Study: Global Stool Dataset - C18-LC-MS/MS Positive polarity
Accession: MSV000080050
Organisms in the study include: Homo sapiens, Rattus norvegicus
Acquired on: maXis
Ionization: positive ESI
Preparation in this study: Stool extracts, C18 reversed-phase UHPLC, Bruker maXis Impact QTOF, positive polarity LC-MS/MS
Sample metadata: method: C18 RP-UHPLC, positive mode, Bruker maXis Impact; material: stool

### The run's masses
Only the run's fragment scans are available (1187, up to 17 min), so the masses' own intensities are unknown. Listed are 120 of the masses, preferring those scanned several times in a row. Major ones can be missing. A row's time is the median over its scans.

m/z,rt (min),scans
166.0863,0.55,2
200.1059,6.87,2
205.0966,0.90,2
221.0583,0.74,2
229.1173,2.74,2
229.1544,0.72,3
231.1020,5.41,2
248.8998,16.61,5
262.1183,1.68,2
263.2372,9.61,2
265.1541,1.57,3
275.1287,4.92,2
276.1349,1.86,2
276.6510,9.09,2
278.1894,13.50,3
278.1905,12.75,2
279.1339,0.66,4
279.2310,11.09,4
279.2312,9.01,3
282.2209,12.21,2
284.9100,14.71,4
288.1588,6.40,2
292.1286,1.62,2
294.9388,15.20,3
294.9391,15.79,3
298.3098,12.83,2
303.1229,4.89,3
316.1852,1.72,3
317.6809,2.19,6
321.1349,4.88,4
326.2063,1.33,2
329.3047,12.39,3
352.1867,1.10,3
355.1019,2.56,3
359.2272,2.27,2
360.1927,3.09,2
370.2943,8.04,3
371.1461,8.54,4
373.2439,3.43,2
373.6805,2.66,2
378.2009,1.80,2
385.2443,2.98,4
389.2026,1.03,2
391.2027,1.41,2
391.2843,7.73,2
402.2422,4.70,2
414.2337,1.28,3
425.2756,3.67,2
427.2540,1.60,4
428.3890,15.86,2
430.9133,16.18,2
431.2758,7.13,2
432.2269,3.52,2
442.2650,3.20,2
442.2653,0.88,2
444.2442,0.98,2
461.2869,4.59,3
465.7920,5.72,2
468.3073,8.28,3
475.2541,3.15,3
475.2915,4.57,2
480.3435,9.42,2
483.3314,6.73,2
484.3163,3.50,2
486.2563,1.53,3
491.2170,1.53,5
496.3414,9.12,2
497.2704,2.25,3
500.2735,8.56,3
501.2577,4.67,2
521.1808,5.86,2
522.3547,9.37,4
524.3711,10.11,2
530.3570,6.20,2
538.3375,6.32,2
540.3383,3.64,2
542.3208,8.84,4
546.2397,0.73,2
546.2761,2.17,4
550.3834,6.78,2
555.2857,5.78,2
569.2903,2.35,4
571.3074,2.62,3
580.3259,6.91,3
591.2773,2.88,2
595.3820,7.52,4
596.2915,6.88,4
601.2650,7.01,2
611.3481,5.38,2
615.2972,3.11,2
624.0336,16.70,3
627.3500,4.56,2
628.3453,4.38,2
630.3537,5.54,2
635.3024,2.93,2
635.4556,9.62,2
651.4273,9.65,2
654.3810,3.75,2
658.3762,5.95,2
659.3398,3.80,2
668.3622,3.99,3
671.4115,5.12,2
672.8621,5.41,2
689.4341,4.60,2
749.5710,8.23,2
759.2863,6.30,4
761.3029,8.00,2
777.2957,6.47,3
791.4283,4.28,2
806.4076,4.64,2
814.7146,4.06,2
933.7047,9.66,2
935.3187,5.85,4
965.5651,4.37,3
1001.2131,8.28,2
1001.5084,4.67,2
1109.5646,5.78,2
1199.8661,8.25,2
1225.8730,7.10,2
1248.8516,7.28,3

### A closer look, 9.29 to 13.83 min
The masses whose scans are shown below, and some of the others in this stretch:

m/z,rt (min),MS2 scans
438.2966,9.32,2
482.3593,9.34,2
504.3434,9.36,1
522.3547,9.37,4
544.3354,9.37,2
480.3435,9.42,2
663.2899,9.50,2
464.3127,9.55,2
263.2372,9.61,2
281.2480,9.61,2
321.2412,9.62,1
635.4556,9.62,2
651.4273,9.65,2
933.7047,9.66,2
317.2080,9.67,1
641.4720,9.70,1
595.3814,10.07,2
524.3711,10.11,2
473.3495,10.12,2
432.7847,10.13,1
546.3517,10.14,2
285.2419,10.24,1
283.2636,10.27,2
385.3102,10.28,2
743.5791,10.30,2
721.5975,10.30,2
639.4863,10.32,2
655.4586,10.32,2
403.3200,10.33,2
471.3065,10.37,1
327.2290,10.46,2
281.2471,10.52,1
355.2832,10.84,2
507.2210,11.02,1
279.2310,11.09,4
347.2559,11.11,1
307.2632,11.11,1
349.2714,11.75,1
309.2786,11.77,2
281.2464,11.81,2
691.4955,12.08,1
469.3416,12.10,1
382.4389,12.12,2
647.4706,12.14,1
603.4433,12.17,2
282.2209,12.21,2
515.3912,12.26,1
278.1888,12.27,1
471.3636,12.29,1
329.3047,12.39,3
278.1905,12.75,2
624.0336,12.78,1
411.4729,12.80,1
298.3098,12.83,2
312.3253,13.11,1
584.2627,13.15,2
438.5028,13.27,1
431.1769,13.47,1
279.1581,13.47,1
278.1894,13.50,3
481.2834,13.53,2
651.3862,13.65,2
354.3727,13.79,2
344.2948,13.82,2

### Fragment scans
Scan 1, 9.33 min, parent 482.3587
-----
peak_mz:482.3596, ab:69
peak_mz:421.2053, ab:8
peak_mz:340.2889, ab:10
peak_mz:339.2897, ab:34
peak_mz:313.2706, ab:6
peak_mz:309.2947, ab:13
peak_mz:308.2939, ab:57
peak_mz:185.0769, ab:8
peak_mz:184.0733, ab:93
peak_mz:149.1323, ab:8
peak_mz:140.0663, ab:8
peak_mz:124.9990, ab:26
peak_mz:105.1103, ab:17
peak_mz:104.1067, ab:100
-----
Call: Probably LPC O-16:0, C24H52NO6P, as [M+H]+. A better scan would help confirm this. Confidence 0.84.
Peak assignments:
- 482.3596 C24H53NO6P+ (precursor)
- 339.2897 C21H39O3+
- 184.0733 C5H15NO4P+
- 149.1323 C11H17+
- 124.9990 C2H6O4P+
- 104.1067 C5H14NO+

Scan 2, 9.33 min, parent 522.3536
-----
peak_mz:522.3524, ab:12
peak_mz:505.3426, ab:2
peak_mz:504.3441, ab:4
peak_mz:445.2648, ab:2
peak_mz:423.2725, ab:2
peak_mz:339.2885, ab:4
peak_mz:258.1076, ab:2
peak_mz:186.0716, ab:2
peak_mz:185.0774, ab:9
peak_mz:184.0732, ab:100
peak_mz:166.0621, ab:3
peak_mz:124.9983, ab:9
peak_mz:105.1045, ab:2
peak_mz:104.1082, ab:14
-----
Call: [M+H]+ of LPC 18:1, C26H52NO7P (rule-based lipid annotation).
Peak assignments:
- 522.3524 C26H53NO7P+ (precursor)
- 339.2885 C21H39O3+ loss of C5H14NO4P
- 184.0732 C5H15NO4P+

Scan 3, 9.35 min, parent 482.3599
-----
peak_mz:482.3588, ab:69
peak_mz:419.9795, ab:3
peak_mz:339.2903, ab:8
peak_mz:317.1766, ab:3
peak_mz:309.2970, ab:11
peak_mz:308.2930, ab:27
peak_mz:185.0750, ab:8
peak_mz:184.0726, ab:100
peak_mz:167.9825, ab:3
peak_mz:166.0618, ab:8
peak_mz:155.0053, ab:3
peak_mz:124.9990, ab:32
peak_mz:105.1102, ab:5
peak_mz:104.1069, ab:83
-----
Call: Probably LPC O-16:0, C24H52NO6P, as [M+H]+. Confidence 0.72.
Peak assignments:
- 482.3588 C24H53NO6P+ (precursor)
- 339.2903 C21H39O3+
- 184.0726 C5H15NO4P+
- 166.0618 C5H13NO3P+
- 124.9990 C2H6O4P+
- 104.1069 C5H14NO+

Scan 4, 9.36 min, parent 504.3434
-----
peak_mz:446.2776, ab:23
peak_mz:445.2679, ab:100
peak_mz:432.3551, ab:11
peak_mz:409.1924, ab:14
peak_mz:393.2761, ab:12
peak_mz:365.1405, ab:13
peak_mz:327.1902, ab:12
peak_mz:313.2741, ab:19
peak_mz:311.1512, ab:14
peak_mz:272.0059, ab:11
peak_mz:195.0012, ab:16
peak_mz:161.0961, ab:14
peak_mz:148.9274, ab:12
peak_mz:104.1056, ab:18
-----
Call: Appears at about the same time as scan 1, and together they fit one molecule, C24H52NO6P, as [M+H]+ there and [M+Na]+ here. Tentatively the lipid LPC O-16:0 (C24H52NO6P, [M+Na]+). A better scan would help confirm this. Confidence 0.55.
Peak assignments:
- 445.2679 C21H43NaO6P+ loss of C3H9N
- 393.2761 C20H42O5P+ loss of C4H10NNaO
- 327.1902 C14H32O6P+ loss of C10H20NNa
- 313.2741 C19H37O3+
- 195.0012 C3H9NaO6P+
- 161.0961 C11H13O+

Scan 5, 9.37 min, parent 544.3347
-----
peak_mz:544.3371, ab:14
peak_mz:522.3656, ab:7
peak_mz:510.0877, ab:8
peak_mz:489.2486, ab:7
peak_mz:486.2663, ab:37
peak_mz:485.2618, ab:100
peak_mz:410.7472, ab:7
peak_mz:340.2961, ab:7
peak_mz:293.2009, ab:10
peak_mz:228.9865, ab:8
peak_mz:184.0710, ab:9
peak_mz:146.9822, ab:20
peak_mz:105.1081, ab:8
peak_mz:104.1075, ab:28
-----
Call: Comes out with scan 2, and the two masses fit one molecule, C26H52NO7P, as [M+H]+ there and [M+Na]+ here. Tentatively the lipid LPC 18:1 (C26H52NO7P, [M+Na]+). Confidence 0.61.
Peak assignments:
- 544.3371 C26H52NNaO7P+ (precursor)
- 485.2618 C23H43NaO7P+ loss of C3H9N
- 146.9822 C2H5NaO4P+
- 104.1075 C5H14NO+

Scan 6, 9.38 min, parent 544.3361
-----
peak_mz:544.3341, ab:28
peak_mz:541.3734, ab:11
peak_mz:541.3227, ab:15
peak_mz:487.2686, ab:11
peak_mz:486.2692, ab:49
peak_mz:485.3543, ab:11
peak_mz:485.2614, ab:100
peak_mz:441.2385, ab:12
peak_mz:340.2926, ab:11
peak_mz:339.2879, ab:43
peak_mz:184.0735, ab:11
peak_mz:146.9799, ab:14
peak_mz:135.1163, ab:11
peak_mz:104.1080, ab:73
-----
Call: Elutes with scan 2, and the two masses fit one molecule, C26H52NO7P, as [M+H]+ there and [M+Na]+ here. Tentatively the lipid LPC 18:1 (C26H52NO7P, [M+Na]+). Confidence 0.62.
Peak assignments:
- 544.3341 C26H52NNaO7P+ (precursor)
- 485.2614 C23H43NaO7P+ loss of C3H9N
- 441.2385 C21H39NaO6P+ loss of C5H13NO
- 135.1163 C10H15+

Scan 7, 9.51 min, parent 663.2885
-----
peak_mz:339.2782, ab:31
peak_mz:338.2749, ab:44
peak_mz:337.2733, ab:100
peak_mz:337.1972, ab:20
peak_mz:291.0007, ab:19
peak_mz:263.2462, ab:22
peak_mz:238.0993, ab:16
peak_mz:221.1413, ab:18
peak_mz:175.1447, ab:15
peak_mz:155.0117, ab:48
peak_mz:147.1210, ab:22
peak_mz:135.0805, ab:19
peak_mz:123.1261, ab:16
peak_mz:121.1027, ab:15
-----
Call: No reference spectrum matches. No formula scored well. Fragments with one fitting formula: 135.0805 C9H11O+.

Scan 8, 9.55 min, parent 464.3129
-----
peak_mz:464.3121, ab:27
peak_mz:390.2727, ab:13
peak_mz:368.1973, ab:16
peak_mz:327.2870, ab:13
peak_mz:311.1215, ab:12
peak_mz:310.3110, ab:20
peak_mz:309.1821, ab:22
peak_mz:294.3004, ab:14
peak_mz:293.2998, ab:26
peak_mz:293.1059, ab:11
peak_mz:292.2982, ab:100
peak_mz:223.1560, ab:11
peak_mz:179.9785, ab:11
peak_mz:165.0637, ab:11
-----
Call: Tentative composition C23H47NO6P+. Confidence 0.80. Class: Glycerophospholipids.
Peak assignments:
- 464.3121 C23H47NO6P+ (precursor)
- 327.2870 C20H39O3+ loss of C3H8NO3P
- 310.3110 C20H40NO+ loss of C3H7O5P
- 309.1821 C14H30O5P+ loss of C9H17NO
- 292.2982 C20H38N+ loss of C3H9O6P
- 223.1560 C13H21NO2+•

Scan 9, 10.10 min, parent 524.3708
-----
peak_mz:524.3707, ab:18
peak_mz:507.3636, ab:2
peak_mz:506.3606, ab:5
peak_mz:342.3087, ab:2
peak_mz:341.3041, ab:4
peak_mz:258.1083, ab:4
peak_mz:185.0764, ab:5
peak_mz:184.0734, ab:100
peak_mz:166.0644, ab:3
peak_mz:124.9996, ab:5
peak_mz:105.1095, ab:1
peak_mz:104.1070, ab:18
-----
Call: [M+H]+ of LPC 18:0, C26H54NO7P (rule-based lipid annotation).
Peak assignments:
- 524.3707 C26H55NO7P+ (precursor)
- 506.3606 C26H53NO6P+ loss of H2O
- 258.1083 C8H21NO6P+
- 184.0734 C5H15NO4P+
- 124.9996 C2H6O4P+
- 104.1070 C5H14NO+

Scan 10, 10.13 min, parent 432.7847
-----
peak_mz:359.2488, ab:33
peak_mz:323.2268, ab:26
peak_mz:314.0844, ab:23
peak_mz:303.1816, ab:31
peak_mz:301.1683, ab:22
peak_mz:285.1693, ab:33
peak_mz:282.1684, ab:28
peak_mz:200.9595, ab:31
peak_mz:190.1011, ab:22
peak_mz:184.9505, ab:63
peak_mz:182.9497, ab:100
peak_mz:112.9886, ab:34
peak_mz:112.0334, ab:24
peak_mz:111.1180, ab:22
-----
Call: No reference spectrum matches. No formula scored well.

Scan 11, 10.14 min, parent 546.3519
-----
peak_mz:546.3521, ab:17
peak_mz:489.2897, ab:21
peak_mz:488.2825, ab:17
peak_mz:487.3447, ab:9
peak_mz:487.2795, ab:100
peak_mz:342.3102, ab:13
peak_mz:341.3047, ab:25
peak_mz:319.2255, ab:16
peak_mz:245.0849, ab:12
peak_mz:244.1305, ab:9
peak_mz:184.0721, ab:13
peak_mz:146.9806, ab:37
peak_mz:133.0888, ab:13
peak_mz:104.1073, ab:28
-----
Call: Elutes with scan 9, and together they fit one molecule, C26H54NO7P, as [M+H]+ there and [M+Na]+ here. Probably PC O-18:0, C26H54NO7P, as [M+Na]+. Confidence 0.89.
Peak assignments:
- 546.3521 C26H54NNaO7P+ (precursor)
- 487.2795 C23H45NaO7P+ loss of C3H9N
- 341.3047 C21H41O3+
- 146.9806 C2H5NaO4P+
- 104.1073 C5H14NO+

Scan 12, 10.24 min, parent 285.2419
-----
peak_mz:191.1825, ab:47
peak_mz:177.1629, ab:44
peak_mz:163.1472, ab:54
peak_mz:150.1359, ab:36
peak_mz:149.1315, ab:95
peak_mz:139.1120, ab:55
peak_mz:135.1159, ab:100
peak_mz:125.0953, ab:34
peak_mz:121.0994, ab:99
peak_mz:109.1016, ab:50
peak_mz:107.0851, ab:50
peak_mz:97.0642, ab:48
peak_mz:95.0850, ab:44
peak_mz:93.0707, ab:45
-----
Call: Ion formula C17H33O3+; adduct and structure open.

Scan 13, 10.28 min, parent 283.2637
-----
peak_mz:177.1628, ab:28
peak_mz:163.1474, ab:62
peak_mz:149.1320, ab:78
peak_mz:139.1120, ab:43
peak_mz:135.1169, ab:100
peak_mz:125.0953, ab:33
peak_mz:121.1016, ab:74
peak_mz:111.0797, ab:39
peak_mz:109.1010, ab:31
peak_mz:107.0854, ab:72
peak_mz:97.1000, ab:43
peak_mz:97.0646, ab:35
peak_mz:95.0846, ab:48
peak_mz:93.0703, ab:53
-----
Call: C18H35O2+; most likely C18H34O2 as [M+H]+. No structure assigned. Confidence 0.86. Class: Fatty Acyls.
Peak assignments:
- 149.1320 C11H17+
- 139.1120 C9H15O+ loss of C9H20O
- 135.1169 C10H15+
- 125.0953 C8H13O+ loss of C10H22O
- 121.1016 C9H13+
- 111.0797 C7H11O+ loss of C11H24O
- 109.1010 C8H13+ loss of C10H22O2
- 107.0854 C8H11+
- 97.1000 C7H13+ loss of C11H22O2
- 97.0646 C6H9O+ loss of C12H26O
- 95.0846 C7H11+ loss of C11H24O2
- 93.0703 C7H9+

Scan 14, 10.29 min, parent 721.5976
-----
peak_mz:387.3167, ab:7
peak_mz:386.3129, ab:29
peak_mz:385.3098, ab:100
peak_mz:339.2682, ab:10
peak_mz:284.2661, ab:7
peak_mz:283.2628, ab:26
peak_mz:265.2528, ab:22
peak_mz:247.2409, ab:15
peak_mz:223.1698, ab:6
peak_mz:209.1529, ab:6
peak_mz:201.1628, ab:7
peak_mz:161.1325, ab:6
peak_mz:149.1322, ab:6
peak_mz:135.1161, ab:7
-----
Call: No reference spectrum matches. No formula scored well. Fragments with one fitting formula: 161.1325 C12H17+, 149.1322 C11H17+, 135.1161 C10H15+.

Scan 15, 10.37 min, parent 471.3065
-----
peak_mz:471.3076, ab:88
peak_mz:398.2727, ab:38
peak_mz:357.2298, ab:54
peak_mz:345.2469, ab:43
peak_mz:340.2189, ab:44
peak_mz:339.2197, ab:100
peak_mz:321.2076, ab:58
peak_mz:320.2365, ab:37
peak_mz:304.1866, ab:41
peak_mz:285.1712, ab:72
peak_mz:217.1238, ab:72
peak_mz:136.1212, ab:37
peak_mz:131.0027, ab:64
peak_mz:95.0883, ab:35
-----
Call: Tentative composition C27H44NaO5+. Another ion of the same compound would help confirm this. Much of the strong signal is not assigned to this ion.

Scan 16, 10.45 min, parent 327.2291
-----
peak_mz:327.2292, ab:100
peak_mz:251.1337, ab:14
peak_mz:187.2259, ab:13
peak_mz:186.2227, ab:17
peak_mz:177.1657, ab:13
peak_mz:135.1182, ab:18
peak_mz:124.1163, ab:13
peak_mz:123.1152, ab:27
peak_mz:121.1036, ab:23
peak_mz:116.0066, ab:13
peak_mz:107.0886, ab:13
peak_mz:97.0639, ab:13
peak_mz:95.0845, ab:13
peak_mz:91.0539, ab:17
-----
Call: Tentative composition C20H32NaO2+.

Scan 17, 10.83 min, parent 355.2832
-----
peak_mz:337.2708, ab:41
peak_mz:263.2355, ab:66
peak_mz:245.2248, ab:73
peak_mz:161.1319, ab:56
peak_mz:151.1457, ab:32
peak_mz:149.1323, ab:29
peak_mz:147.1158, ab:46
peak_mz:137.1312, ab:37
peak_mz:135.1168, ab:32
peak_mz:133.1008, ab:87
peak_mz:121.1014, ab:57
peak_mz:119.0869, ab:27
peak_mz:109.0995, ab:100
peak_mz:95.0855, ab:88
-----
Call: Ion formula C21H39O4+; adduct and structure open. Confidence 1.00. Class: Fatty Acyls.
Peak assignments:
- 337.2708 C21H37O3+ loss of H2O
- 263.2355 C18H31O+ loss of C3H8O3
- 245.2248 C18H29+
- 161.1319 C12H17+
- 149.1323 C11H17+
- 147.1158 C11H15+
- 137.1312 C10H17+
- 135.1168 C10H15+
- 133.1008 C10H13+
- 121.1014 C9H13+
- 95.0855 C7H11+

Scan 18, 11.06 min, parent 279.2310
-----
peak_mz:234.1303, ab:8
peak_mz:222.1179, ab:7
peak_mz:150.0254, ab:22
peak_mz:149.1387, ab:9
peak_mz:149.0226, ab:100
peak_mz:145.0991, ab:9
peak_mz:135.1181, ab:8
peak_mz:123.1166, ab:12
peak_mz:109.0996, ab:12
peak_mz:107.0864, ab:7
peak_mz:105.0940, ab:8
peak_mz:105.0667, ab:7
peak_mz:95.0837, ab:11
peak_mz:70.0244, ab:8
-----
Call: Ion formula C18H31O2+; adduct and structure open. A better scan would help confirm this. Much of the strong signal is not assigned to this ion.

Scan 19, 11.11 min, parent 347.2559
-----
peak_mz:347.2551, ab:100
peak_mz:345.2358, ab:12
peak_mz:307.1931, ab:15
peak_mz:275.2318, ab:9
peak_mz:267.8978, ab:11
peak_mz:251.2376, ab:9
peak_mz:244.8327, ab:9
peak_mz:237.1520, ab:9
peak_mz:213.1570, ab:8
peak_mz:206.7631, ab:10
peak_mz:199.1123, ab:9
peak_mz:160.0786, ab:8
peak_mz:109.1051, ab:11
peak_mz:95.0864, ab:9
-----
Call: Tentative composition C20H36NaO3+. Another ion of the same compound would help confirm this.

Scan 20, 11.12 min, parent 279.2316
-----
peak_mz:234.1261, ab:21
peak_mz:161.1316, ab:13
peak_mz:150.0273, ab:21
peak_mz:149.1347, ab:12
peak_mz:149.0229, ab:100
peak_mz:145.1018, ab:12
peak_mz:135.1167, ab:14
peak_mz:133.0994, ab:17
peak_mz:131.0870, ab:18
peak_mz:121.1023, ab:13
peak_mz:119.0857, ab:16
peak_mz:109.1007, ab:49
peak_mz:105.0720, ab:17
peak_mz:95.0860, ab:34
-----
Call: Ion formula C18H31O2+; adduct and structure open. Much of the strong signal is not assigned to this ion.

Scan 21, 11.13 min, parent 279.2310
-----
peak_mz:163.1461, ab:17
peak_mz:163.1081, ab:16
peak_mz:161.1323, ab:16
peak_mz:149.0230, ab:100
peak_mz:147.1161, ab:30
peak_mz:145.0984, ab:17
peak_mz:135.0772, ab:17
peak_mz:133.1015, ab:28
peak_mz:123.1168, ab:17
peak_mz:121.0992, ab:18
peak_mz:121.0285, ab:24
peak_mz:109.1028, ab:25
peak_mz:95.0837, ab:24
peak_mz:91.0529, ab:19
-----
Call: Tentative composition C18H31O2+. Much of the strong signal is not assigned to this ion.

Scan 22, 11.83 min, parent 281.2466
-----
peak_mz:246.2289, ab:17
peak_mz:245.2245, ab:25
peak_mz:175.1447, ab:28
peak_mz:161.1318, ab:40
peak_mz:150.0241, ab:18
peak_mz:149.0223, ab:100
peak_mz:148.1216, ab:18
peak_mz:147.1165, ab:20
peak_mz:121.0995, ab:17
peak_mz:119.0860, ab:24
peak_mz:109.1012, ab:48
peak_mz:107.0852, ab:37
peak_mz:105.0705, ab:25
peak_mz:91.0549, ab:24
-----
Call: Ion formula C18H33O2+; adduct and structure open. Much of the strong signal is not assigned to this ion.

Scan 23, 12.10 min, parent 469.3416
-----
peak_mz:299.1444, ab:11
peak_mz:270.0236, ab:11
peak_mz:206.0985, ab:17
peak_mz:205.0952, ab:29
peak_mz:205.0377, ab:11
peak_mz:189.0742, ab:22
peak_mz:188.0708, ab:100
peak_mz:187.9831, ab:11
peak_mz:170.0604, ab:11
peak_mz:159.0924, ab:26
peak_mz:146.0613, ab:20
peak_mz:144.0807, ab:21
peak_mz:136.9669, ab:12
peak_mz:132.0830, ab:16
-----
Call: Probably FA 18:1 amide of tryptophan, C29H44N2O3, as [M+H]+.

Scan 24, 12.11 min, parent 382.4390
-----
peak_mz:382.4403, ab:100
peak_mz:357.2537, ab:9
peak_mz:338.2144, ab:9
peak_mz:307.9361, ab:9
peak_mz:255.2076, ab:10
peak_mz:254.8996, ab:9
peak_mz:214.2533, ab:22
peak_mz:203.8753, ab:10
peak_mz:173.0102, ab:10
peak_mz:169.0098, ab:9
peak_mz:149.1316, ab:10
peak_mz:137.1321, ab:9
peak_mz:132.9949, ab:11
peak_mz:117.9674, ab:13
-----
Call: Tentative composition C26H56N+. A better scan would help confirm this.

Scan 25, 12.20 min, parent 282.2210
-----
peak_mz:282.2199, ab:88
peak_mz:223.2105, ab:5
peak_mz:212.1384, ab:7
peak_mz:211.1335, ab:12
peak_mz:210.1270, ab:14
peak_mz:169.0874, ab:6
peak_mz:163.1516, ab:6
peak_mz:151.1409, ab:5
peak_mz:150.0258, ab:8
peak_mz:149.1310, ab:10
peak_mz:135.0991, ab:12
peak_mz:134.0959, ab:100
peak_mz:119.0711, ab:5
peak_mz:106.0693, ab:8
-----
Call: [M+H]+ of C20H27N; probably DBDPA, CC(C)(C)c1ccc(Nc2ccc(C(C)(C)C)cc2)cc1 or a near isomer. Confidence 0.73. Class: Benzene and substituted derivatives.
Structure candidates for C20H27N [M+H]+, most likely first:
- DBDPA, CC(C)(C)c1ccc(Nc2ccc(C(C)(C)C)cc2)cc1 0.47
- N-phenyl-4-(2,4,4-trimethylpentan-2-yl)aniline, CC(C)(C)CC(C)(C)c1ccc(Nc2ccccc2)cc1 0.18
- none of these 0.35
Peak assignments:
- 282.2199 C20H28N+ (precursor)
- 210.1270 C15H16N+ loss of C5H12
- 134.0959 C9H12N+ loss of C11H16

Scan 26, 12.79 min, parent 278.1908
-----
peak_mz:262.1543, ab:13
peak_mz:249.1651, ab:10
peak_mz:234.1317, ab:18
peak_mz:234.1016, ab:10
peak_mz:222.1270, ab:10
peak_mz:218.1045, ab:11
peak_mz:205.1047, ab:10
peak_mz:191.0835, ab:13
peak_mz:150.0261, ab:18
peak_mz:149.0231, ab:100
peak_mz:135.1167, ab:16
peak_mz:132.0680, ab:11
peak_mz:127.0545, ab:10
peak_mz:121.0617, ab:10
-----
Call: Tentative composition C20H24N+. A better scan would help confirm this. Much of the strong signal is not assigned to this ion.

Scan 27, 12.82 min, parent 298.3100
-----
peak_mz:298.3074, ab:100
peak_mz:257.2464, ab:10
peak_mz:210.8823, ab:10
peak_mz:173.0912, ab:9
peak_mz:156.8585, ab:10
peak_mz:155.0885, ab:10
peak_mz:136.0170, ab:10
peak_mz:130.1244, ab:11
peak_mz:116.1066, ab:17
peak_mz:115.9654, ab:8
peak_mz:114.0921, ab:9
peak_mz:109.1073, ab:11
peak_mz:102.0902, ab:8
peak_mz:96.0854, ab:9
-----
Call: Ion formula C19H40NO+; adduct and structure open.

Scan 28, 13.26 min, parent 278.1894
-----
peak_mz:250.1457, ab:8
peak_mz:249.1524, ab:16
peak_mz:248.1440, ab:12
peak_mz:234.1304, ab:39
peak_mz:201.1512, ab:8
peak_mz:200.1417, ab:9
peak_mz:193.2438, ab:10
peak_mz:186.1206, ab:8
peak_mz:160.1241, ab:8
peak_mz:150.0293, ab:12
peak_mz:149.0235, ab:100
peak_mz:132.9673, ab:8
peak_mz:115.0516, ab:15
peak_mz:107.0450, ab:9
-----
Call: Ion formula C20H24N+; adduct and structure open. A better scan would help confirm this. Much of the strong signal is not assigned to this ion.

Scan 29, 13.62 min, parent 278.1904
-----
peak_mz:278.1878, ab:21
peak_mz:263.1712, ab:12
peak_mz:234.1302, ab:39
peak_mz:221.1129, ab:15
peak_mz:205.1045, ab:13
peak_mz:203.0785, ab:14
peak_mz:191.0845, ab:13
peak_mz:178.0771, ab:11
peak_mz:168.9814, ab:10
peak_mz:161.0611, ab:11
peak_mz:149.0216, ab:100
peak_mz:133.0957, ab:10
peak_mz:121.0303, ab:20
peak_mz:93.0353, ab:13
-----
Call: Tentative composition C20H24N+. A better scan would help confirm this. Much of the strong signal is not assigned to this ion.

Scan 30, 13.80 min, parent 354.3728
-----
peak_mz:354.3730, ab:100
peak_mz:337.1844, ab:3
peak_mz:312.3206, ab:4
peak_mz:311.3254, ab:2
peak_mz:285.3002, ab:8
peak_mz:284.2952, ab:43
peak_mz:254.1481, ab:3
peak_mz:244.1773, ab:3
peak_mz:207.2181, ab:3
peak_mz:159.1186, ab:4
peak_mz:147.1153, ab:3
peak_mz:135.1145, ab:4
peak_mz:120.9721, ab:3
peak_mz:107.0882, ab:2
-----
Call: Tentatively N-undecyldodecanamide, CCCCCCCCCCCNC(=O)CCCCCCCCCCC or a related isomer (C23H47NO, [M+H]+). Confidence 0.50.
Peak assignments:
- 354.3730 C23H48NO+ (precursor)
- 284.2952 C18H38NO+ loss of C5H10

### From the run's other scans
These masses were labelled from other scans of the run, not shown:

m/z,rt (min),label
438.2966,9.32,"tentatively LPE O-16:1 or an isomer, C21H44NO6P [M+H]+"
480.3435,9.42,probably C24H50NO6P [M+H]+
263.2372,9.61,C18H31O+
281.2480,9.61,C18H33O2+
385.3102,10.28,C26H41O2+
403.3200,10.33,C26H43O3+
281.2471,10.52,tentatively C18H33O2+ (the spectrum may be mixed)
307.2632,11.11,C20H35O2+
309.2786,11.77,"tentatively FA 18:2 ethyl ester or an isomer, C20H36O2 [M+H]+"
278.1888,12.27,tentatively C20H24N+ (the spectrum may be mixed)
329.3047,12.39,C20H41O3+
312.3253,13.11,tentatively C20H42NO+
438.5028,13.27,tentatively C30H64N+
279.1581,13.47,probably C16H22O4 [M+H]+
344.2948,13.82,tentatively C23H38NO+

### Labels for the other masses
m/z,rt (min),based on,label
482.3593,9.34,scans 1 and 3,"likely LPC O-16:0, C24H52NO6P [M+H]+"
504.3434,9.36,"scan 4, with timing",probably [M+Na]+ of the molecule that gives 482.3593 (likely LPC O-16:0)
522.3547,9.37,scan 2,"LPC 18:1, C26H52NO7P [M+H]+"
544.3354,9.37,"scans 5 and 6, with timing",probably [M+Na]+ of the molecule that gives 522.3547 (LPC 18:1)
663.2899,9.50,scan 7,no label
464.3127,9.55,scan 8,tentatively C23H47NO6P+
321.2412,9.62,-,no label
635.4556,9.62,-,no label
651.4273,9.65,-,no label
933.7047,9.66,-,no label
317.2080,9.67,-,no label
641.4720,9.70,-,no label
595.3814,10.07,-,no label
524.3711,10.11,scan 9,"LPC 18:0, C26H54NO7P [M+H]+"
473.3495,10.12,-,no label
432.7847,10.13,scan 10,no label
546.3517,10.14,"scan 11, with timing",probably [M+Na]+ of the molecule that gives 524.3711 (LPC 18:0)
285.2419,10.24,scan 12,probably C17H33O3+
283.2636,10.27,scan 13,probably C18H34O2 [M+H]+
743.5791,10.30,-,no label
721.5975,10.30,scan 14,no label
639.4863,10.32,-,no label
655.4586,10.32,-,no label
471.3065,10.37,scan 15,tentatively C27H44NaO5+ (the spectrum may be mixed)
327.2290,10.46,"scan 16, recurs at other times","tentatively C20H32NaO2+ (perhaps background, or a peak's tail)"
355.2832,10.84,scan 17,C21H39O4+
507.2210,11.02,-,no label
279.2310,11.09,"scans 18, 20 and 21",probably C18H31O2+ (the spectrum may be mixed)
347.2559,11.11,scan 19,tentatively C20H36NaO3+
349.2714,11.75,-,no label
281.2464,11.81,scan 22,probably C18H33O2+ (the spectrum may be mixed)
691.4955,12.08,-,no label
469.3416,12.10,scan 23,"likely FA 18:1 amide of tryptophan, C29H44N2O3 [M+H]+"
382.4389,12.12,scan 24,tentatively C26H56N+
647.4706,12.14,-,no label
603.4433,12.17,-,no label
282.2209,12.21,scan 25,"likely DBDPA or an isomer, C20H27N [M+H]+, usually a lab contaminant"
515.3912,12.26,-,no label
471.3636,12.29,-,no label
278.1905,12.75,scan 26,tentatively C20H24N+ (the spectrum may be mixed)
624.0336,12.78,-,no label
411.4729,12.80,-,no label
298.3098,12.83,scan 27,probably C19H40NO+
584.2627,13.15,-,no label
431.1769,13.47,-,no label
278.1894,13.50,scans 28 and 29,probably C20H24N+ (the spectrum may be mixed)
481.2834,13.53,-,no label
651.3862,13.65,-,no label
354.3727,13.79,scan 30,"tentatively N-undecyldodecanamide or an isomer, C23H47NO [M+H]+"

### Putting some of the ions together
- At 9.34 min, 2 masses probably come from one molecule, likely LPC O-16:0 (C24H52NO6P): 482.3593 [M+H]+ and 504.3434 [M+Na]+.
- At 9.37 min, 2 masses probably come from one molecule, LPC 18:1 (C26H52NO7P): 522.3547 [M+H]+ and 544.3354 [M+Na]+.
- At 10.11 min, 2 masses probably come from one molecule, LPC 18:0 (C26H54NO7P): 524.3711 [M+H]+ and 546.3517 [M+Na]+.